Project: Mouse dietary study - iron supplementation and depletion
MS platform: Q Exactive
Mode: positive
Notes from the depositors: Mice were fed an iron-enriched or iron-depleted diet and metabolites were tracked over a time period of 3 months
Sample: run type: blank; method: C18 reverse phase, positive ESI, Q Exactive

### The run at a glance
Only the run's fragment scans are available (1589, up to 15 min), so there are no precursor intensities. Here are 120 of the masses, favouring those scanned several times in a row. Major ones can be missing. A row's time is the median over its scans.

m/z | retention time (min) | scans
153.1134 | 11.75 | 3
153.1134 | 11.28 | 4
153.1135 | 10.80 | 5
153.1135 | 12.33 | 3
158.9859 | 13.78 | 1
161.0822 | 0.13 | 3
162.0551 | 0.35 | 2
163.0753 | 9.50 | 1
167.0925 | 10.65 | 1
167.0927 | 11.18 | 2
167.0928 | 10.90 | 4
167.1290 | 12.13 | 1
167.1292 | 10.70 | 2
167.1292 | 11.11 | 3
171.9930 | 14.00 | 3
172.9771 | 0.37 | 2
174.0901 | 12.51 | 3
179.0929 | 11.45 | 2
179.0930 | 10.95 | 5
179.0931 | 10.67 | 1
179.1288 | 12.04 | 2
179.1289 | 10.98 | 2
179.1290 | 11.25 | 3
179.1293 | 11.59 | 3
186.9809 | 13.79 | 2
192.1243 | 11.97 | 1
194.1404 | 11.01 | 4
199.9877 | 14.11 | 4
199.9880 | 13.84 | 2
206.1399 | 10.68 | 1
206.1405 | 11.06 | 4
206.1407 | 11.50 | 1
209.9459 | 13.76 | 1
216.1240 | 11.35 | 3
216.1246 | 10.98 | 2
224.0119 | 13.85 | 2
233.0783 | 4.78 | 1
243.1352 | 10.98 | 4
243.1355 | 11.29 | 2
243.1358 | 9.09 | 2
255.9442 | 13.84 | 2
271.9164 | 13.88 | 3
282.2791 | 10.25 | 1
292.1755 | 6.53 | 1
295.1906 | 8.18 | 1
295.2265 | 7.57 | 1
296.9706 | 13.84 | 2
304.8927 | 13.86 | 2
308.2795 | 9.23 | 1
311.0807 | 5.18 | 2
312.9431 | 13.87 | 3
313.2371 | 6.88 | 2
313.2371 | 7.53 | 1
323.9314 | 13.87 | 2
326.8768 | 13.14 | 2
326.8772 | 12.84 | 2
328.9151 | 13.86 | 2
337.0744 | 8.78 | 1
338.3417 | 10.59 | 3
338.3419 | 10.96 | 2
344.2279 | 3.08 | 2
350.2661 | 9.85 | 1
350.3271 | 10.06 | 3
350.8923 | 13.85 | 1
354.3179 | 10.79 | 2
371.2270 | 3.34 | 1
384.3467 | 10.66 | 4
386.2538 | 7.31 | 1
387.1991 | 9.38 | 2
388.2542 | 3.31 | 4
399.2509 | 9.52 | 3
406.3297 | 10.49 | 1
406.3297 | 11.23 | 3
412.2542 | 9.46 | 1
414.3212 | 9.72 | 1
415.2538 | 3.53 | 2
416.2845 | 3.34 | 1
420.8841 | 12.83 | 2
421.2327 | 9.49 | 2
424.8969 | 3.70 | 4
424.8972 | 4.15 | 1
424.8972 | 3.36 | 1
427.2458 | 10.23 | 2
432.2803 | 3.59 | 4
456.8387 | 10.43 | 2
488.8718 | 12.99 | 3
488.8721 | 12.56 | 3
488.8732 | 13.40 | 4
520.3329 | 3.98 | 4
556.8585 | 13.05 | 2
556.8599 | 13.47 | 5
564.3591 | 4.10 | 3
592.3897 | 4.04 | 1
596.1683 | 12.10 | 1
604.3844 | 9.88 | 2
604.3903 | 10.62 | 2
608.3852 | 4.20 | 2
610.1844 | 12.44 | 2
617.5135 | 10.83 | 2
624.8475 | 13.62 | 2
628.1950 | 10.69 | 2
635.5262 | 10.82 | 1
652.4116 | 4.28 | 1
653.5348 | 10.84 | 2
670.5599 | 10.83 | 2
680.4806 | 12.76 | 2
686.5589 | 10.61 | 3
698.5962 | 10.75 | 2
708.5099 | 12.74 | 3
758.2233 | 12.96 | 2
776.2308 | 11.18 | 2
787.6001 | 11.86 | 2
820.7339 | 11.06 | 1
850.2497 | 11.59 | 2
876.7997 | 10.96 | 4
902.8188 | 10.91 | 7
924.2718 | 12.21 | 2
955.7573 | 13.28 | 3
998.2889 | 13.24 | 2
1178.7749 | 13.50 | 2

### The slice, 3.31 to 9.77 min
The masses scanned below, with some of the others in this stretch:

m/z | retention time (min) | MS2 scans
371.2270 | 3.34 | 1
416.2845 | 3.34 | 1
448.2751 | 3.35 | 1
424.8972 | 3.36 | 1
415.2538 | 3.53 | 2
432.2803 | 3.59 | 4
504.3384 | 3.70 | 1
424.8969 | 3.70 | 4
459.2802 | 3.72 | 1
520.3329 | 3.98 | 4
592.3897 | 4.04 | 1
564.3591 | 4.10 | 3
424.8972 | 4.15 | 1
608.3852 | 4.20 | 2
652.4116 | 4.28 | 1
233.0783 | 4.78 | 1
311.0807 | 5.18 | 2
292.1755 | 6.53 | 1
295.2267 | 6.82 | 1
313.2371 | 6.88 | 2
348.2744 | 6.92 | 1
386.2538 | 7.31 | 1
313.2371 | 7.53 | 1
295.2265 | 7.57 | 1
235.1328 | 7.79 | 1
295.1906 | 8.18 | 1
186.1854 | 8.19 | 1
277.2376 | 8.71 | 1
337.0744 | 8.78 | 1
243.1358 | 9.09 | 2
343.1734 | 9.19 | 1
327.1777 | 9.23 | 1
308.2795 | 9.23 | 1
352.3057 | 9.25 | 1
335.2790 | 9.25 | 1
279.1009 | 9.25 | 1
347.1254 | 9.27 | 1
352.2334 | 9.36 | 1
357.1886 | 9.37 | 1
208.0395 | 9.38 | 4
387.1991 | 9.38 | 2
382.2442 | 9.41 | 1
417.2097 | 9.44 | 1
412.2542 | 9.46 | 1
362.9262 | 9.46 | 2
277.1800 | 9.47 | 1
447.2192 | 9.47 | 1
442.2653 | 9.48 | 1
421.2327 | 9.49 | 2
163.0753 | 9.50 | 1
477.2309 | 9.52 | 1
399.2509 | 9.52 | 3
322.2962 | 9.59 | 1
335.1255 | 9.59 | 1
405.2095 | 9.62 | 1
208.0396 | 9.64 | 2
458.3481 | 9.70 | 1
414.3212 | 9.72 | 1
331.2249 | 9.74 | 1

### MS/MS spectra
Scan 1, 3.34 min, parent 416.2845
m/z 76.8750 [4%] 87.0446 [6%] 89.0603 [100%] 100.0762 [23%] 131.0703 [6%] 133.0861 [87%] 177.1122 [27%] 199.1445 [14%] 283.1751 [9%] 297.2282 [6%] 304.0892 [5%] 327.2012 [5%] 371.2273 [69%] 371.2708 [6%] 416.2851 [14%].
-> Best ion formula, uncertain: C18H42NO9+. (p = 0.84). Class: Organooxygen compounds.
Fragment ions: 87.0446 C4H7O2+; 89.0603 C4H9O2+; 131.0703 C6H11O3+; 133.0861 C6H13O3+; 177.1122 C8H17O4+; 283.1751 C12H27O7+ loss of C6H15NO2; 327.2012 C14H31O8+ loss of C4H11NO; 416.2851 C18H42NO9+ precursor

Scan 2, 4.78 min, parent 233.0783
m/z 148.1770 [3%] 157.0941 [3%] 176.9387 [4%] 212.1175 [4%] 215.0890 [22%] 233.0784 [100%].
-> Best ion formula, uncertain: C11H14NaO4+.

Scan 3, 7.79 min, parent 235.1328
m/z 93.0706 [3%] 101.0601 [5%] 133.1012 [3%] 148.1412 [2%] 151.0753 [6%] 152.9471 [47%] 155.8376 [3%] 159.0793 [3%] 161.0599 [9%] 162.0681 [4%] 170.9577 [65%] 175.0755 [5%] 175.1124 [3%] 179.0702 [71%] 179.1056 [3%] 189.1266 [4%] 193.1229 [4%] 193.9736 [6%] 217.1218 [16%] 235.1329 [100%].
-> Best ion formula, uncertain: C14H19O3+. This spectrum alone may not be enough to confirm it.

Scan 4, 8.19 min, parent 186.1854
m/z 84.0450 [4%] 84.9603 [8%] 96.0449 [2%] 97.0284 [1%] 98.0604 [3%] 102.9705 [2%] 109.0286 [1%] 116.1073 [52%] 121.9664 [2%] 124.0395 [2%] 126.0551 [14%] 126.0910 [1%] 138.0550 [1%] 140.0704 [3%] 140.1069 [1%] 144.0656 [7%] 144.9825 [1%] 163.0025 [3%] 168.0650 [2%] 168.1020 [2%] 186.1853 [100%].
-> Best ion formula, uncertain: C11H24NO+. (p = 0.83).
Structure candidates for C11H23NO [M+H]+, most likely first: N-[(2S)-2-methylbutyl]hexanamide, CCCCCC(=O)NCC(C)CC 15%; N-pentylhexanamide, CCCCCNC(=O)CCCCC 3%; other 82%
Fragment ions: 116.1073 C6H14NO+ loss of C5H10; 186.1853 C11H24NO+ precursor

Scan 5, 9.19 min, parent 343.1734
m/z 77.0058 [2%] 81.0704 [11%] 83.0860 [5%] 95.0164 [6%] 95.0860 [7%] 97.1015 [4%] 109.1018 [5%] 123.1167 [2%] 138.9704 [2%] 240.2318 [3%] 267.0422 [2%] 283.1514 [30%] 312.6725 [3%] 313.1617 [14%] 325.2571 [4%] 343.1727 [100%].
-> Fragments with one fitting formula: 123.1167 C9H15+, 109.1018 C8H13+, 97.1015 C7H13+, 95.0860 C7H11+, 83.0860 C6H11+, 81.0704 C6H9+.

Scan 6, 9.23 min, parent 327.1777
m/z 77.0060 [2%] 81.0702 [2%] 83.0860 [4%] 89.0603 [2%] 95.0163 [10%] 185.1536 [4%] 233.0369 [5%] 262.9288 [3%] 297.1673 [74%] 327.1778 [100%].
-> Best ion formula, uncertain: C15H28NaO6+. (p = 0.71).
Fragment ions: 83.0860 C6H11+; 185.1536 C11H21O2+ loss of C4H7NaO4; 297.1673 C14H26NaO5+ loss of CH2O; 327.1778 C15H28NaO6+ precursor

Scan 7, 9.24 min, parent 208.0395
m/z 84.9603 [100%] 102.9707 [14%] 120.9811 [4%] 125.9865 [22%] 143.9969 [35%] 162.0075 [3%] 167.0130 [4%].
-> Probably not a sample metabolite as such: calcium adduct ion, CaC7H10N3O2+. (p = 0.80)

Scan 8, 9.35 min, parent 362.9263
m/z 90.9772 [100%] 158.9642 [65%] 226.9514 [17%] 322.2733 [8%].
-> Reads as salt cluster ion. (p = 0.80)

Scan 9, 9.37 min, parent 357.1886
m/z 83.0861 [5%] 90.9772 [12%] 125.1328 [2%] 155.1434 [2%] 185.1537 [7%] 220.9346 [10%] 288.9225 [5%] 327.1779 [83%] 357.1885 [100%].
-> Best ion formula, uncertain: C16H30NaO7+. (p = 0.62).
Fragment ions: 83.0861 C6H11+; 185.1537 C11H21O2+ loss of C5H9NaO5; 327.1779 C15H28NaO6+ loss of CH2O; 357.1885 C16H30NaO7+ precursor

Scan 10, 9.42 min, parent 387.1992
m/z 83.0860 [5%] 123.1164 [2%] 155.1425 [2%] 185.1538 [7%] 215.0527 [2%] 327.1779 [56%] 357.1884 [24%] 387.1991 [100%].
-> Best ion formula, uncertain: C17H32NaO8+. (p = 0.70).
Fragment ions: 83.0860 C6H11+; 185.1538 C11H21O2+; 327.1779 C15H28NaO6+ loss of C2H4O2; 357.1884 C16H30NaO7+ loss of CH2O; 387.1991 C17H32NaO8+ precursor

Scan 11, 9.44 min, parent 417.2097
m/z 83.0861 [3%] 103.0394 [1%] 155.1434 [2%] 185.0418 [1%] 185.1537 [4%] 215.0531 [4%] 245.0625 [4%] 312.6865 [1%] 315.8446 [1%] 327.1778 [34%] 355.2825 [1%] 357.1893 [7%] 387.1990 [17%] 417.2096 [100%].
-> Likely formula C18H34O9 ([M+Na]+, ion C18H34NaO9+). This ion alone may not settle the call. (p = 0.89).
Fragment ions: 83.0861 C6H11+; 155.1434 C10H19O+; 185.1537 C11H21O2+; 215.0531 C7H12NaO6+; 327.1778 C15H28NaO6+ loss of C3H6O3; 357.1893 C16H30NaO7+ loss of C2H4O2; 387.1990 C17H32NaO8+ loss of CH2O; 417.2096 C18H34NaO9+ precursor

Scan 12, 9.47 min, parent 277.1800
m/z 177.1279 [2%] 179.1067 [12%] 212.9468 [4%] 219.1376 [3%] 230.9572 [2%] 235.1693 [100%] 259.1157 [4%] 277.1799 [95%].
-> Likely formula C17H24O3 ([M+H]+, ion C17H25O3+). (p = 0.74).
Structure candidates for C17H24O3 [M+H]+, most likely first: (3,6-ditert-butyl-2-formylphenyl) acetate, CC(=O)Oc1c(C(C)(C)C)ccc(C(C)(C)C)c1C=O 9%; (2,6-ditert-butyl-4-formylphenyl) acetate, CC(=O)Oc1c(C(C)(C)C)cc(C=O)cc1C(C)(C)C 4%; CC(=O)OC=C1C=C(C(C)(C)C)C(=O)C(C(C)(C)C)=C1 3%; other 84%
Fragment ions: 179.1067 C11H15O2+ loss of C6H10O; 235.1693 C15H23O2+ loss of C2H2O; 277.1799 C17H25O3+ precursor

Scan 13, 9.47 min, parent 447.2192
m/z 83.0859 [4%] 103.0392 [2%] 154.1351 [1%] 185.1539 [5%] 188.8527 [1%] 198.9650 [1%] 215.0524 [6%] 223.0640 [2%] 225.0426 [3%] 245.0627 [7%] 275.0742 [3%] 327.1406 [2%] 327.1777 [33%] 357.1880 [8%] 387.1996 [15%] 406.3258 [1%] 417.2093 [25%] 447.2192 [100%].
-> Likely formula C19H36O10 ([M+Na]+, ion C19H36NaO10+). This ion alone may not settle the call. (p = 0.79).
Fragment ions: 83.0859 C6H11+; 103.0392 C4H7O3+; 185.1539 C11H21O2+; 215.0524 C7H12NaO6+; 275.0742 C9H16NaO8+ loss of C10H20O2; 327.1777 C15H28NaO6+ loss of C4H8O4; 387.1996 C17H32NaO8+ loss of C2H4O2; 417.2093 C18H34NaO9+ loss of CH2O; 447.2192 C19H36NaO10+ precursor

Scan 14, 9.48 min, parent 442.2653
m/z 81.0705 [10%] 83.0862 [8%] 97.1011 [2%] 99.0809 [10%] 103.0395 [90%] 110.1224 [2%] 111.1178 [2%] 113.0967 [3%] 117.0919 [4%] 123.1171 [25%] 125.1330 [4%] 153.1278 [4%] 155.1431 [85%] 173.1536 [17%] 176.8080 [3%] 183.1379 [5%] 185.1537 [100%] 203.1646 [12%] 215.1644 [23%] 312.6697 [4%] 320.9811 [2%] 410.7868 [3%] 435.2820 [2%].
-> Elutes with scan 13, and together they fit one molecule, C19H36O10, as [M+Na]+ there and [M+NH4]+ here. The ion is then C19H40NO10+.
Fragment ions: 81.0705 C6H9+; 83.0862 C6H11+; 99.0809 C6H11O+; 103.0395 C4H7O3+; 123.1171 C9H15+; 155.1431 C10H19O+; 173.1536 C10H21O2+; 183.1379 C11H19O2+; 185.1537 C11H21O2+; 203.1646 C11H23O3+; 215.1644 C12H23O3+

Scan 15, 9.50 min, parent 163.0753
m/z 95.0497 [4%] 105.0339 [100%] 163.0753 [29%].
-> Likely formula C10H10O2 ([M+H]+, ion C10H11O2+). (p = 0.86).
Fragment ions: 105.0339 C7H5O+ loss of C3H6O; 163.0753 C10H11O2+ precursor

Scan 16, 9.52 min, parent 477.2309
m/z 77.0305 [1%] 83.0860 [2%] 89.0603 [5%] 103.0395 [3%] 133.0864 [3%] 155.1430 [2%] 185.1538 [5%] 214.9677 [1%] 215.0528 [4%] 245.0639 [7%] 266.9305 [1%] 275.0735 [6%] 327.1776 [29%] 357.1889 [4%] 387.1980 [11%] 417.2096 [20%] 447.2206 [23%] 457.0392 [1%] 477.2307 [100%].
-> Best ion formula, uncertain: C20H38NaO11+. (p = 0.66).
Fragment ions: 83.0860 C6H11+; 89.0603 C4H9O2+; 103.0395 C4H7O3+; 133.0864 C6H13O3+; 155.1430 C10H19O+; 185.1538 C11H21O2+; 215.0528 C7H12NaO6+; 245.0639 C8H14NaO7+; 357.1889 C16H30NaO7+ loss of C4H8O4; 417.2096 C18H34NaO9+ loss of C2H4O2; 447.2206 C19H36NaO10+ loss of CH2O; 477.2307 C20H38NaO11+ precursor

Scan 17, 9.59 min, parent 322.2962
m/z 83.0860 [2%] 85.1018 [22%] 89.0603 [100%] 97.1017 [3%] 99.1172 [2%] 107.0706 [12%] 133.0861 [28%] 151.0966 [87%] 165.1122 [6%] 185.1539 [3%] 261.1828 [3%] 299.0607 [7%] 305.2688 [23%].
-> Tentatively 2-[2-(2-undecoxyethoxy)ethoxy]ethanol, CCCCCCCCCCCOCCOCCOCCO or a related isomer (C17H36O4, [M+NH4]+). (p = 0.69). Class: Organooxygen compounds.
Fragment ions: 85.1018 C6H13+; 107.0706 C4H11O3+; 151.0966 C6H15O4+ loss of C11H25N; 165.1122 C7H17O4+ loss of C10H23N; 305.2688 C17H37O4+ loss of NH3

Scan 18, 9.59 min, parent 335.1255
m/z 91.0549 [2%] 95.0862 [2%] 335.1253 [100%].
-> Best ion formula, uncertain: C19H20NaO4+. A better scan would help confirm this. (p = 0.80).
Fragment ions: 91.0549 C7H7+; 95.0862 C7H11+; 335.1253 C19H20NaO4+ precursor

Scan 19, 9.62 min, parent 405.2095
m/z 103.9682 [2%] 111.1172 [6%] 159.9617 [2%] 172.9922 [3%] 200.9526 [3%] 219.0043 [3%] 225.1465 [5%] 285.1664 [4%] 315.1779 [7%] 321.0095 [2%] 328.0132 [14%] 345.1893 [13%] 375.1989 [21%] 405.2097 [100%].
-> Best ion formula, uncertain: C17H34NaO9+. (p = 0.50).
Fragment ions: 111.1172 C8H15+; 225.1465 C11H22NaO3+ loss of C6H12O6; 315.1779 C14H28NaO6+ loss of C3H6O3; 345.1893 C15H30NaO7+ loss of C2H4O2; 375.1989 C16H32NaO8+ loss of CH2O; 405.2097 C17H34NaO9+ precursor

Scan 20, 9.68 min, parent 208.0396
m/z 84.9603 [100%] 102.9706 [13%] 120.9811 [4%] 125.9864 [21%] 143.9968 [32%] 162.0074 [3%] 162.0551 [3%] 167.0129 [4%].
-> Probably not a sample metabolite as such: calcium adduct ion, CaC7H10N3O2+. (p = 0.80)

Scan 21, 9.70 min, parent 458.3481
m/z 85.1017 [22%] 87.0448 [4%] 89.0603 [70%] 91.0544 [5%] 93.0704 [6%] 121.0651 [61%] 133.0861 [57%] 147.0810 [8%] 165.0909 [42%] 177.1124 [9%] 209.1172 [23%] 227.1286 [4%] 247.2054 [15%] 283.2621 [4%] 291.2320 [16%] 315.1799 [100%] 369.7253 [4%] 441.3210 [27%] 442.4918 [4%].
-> Composition C25H48NO6+; not identified further. (p = 1.00). Class: Benzene and substituted derivatives.
Fragment ions: 85.1017 C6H13+; 87.0448 C4H7O2+; 91.0544 C7H7+; 93.0704 C7H9+; 121.0651 C8H9O+; 147.0810 C10H11O+; 165.0909 C10H13O2+; 209.1172 C12H17O3+; 441.3210 C25H45O6+ loss of NH3

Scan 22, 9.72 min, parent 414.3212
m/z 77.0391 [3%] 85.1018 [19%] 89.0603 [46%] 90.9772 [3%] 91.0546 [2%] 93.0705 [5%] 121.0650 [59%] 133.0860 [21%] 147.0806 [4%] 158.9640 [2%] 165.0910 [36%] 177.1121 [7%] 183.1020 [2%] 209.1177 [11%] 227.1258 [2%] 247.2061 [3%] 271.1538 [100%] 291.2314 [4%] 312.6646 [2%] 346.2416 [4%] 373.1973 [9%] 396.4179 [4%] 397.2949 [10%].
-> Likely formula C23H40O5 ([M+NH4]+, ion C23H44NO5+). (p = 0.99).
Fragment ions: 85.1018 C6H13+; 93.0705 C7H9+; 121.0650 C8H9O+; 147.0806 C10H11O+; 165.0910 C10H13O2+; 209.1177 C12H17O3+; 271.1538 C14H23O5+ loss of C9H21N; 397.2949 C23H41O5+ loss of NH3

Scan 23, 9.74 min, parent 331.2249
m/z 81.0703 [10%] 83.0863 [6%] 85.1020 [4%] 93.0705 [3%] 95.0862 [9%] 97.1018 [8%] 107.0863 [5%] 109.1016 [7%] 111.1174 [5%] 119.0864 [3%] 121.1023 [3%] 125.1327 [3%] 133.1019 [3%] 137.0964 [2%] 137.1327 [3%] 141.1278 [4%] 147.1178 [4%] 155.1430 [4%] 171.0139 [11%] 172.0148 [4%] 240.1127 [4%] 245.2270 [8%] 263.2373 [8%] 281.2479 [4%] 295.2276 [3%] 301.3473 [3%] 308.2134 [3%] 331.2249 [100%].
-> Best ion formula, uncertain: C19H32NaO3+. This ion alone may not settle the call. (p = 0.87).
Fragment ions: 81.0703 C6H9+; 83.0863 C6H11+; 85.1020 C6H13+; 93.0705 C7H9+; 95.0862 C7H11+; 97.1018 C7H13+; 107.0863 C8H11+; 109.1016 C8H13+; 111.1174 C8H15+; 119.0864 C9H11+; 121.1023 C9H13+; 125.1327 C9H17+; 133.1019 C10H13+ loss of C9H19NaO3; 137.0964 C9H13O+ loss of C10H19NaO2; 137.1327 C10H17+ loss of C9H15NaO3; 141.1278 C9H17O+ loss of C10H15NaO2; 147.1178 C11H15+ loss of C8H17NaO3; 155.1430 C10H19O+ loss of C9H13NaO2; 245.2270 C18H29+ loss of CH3NaO3; 263.2373 C18H31O+ loss of CHNaO2; 295.2276 C18H31O3+ loss of CHNa; 331.2249 C19H32NaO3+ precursor

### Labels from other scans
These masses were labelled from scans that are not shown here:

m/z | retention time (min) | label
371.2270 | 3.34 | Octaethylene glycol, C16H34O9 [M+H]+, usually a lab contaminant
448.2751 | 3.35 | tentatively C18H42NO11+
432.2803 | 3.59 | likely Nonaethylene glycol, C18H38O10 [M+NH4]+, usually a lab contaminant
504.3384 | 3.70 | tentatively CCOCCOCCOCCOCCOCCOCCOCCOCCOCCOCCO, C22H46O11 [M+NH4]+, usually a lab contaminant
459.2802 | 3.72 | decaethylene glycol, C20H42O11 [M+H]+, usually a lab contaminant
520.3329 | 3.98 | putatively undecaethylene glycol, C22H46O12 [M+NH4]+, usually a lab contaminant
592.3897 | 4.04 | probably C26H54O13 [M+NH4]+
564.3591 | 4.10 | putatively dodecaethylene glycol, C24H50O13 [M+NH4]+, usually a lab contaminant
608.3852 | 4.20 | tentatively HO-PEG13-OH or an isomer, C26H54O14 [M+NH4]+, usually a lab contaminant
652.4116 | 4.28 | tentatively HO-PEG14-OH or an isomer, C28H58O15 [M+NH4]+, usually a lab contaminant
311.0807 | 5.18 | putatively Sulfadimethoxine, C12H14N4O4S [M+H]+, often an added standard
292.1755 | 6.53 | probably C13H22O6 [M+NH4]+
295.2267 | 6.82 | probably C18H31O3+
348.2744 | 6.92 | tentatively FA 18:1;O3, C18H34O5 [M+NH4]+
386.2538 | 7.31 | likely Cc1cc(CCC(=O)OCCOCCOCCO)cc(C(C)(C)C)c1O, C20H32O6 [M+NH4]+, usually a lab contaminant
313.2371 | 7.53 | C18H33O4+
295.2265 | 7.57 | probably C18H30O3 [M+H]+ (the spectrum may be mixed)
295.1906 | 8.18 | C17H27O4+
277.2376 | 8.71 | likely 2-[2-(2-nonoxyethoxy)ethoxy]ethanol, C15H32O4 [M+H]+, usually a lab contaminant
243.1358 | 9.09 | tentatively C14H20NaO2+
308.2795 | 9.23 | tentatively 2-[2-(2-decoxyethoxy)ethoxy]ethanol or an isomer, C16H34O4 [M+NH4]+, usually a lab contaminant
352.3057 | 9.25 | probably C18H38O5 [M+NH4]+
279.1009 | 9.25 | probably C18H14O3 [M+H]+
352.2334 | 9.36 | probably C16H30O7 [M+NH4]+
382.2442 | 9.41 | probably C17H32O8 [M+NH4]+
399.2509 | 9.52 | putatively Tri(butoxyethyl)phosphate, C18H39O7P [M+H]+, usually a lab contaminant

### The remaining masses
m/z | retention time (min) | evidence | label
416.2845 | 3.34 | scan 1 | tentatively C18H42NO9+
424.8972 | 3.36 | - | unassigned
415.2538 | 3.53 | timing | probably [M+H]+ of the molecule that gives 432.2803 (likely Nonaethylene glycol), usually a lab contaminant
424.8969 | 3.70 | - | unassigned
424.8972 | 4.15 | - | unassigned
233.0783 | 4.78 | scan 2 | tentatively C11H14NaO4+
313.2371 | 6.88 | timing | probably [M+H-H2O]+ of the molecule that gives 348.2744 (tentatively FA 18:1;O3)
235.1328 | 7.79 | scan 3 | tentatively C14H19O3+
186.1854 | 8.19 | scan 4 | tentatively C11H24NO+
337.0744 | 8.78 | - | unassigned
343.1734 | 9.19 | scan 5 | unassigned
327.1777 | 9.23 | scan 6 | tentatively C15H28NaO6+
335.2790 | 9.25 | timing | probably [M+H]+ of the molecule that gives 352.3057 (C18H38O5)
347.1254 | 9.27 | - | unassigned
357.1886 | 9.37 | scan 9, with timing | probably [M+Na]+ of the molecule that gives 352.2334 (C16H30O7)
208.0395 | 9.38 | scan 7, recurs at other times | probably a calcium adduct ion (perhaps background, or a peak's tail)
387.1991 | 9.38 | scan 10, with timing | probably [M+Na]+ of the molecule that gives 382.2442 (C17H32O8)
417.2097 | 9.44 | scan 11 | probably C18H34O9 [M+Na]+
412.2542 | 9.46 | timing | probably [M+NH4]+ of the molecule that gives 417.2097 (C18H34O9)
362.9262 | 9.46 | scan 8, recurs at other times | probably a salt cluster ion (perhaps background, or a peak's tail)
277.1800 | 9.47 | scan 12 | probably C17H24O3 [M+H]+
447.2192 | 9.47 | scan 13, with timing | probably [M+Na]+ of the molecule that gives 442.2653 (C19H36O10)
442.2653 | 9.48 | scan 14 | probably C19H36O10 [M+NH4]+
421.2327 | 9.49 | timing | probably [M+Na]+ of the molecule that gives 399.2509 (putatively Tri(butoxyethyl)phosphate), usually a lab contaminant
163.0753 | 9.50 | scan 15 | probably C10H10O2 [M+H]+
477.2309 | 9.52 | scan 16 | tentatively C20H38NaO11+
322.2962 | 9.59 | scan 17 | tentatively 2-[2-(2-undecoxyethoxy)ethoxy]ethanol or an isomer, C17H36O4 [M+NH4]+, usually a lab contaminant
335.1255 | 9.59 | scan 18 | tentatively C19H20NaO4+
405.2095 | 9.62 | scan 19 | tentatively C17H34NaO9+
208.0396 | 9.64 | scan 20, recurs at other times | probably a calcium adduct ion (perhaps background, or a peak's tail)
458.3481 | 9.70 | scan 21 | C25H48NO6+
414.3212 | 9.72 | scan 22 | probably C23H40O5 [M+NH4]+
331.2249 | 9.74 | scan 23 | tentatively C19H32NaO3+

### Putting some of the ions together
- At 3.59 min, 2 masses probably come from one molecule, likely Nonaethylene glycol (C18H38O10), usually a lab contaminant: 432.2803 [M+NH4]+ and 415.2538 [M+H]+.
- At 6.92 min, 2 masses probably come from one molecule, tentatively FA 18:1;O3 (C18H34O5): 348.2744 [M+NH4]+ and 313.2371 [M+H-H2O]+.
- At 9.25 min, 2 masses probably come from one molecule, C18H38O5: 352.3057 [M+NH4]+ and 335.2790 [M+H]+.
- At 9.36 min, 2 masses probably come from one molecule, C16H30O7: 352.2334 [M+NH4]+ and 357.1886 [M+Na]+.
- At 9.41 min, 2 masses probably come from one molecule, C17H32O8: 382.2442 [M+NH4]+ and 387.1991 [M+Na]+.
- At 9.44 min, 2 masses probably come from one molecule, C18H34O9: 417.2097 [M+Na]+ and 412.2542 [M+NH4]+.
- At 9.48 min, 2 masses probably come from one molecule, C19H36O10: 442.2653 [M+NH4]+ and 447.2192 [M+Na]+.
- At 9.52 min, 2 masses probably come from one molecule, putatively Tri(butoxyethyl)phosphate (C18H39O7P), usually a lab contaminant: 399.2509 [M+H]+ and 421.2327 [M+Na]+.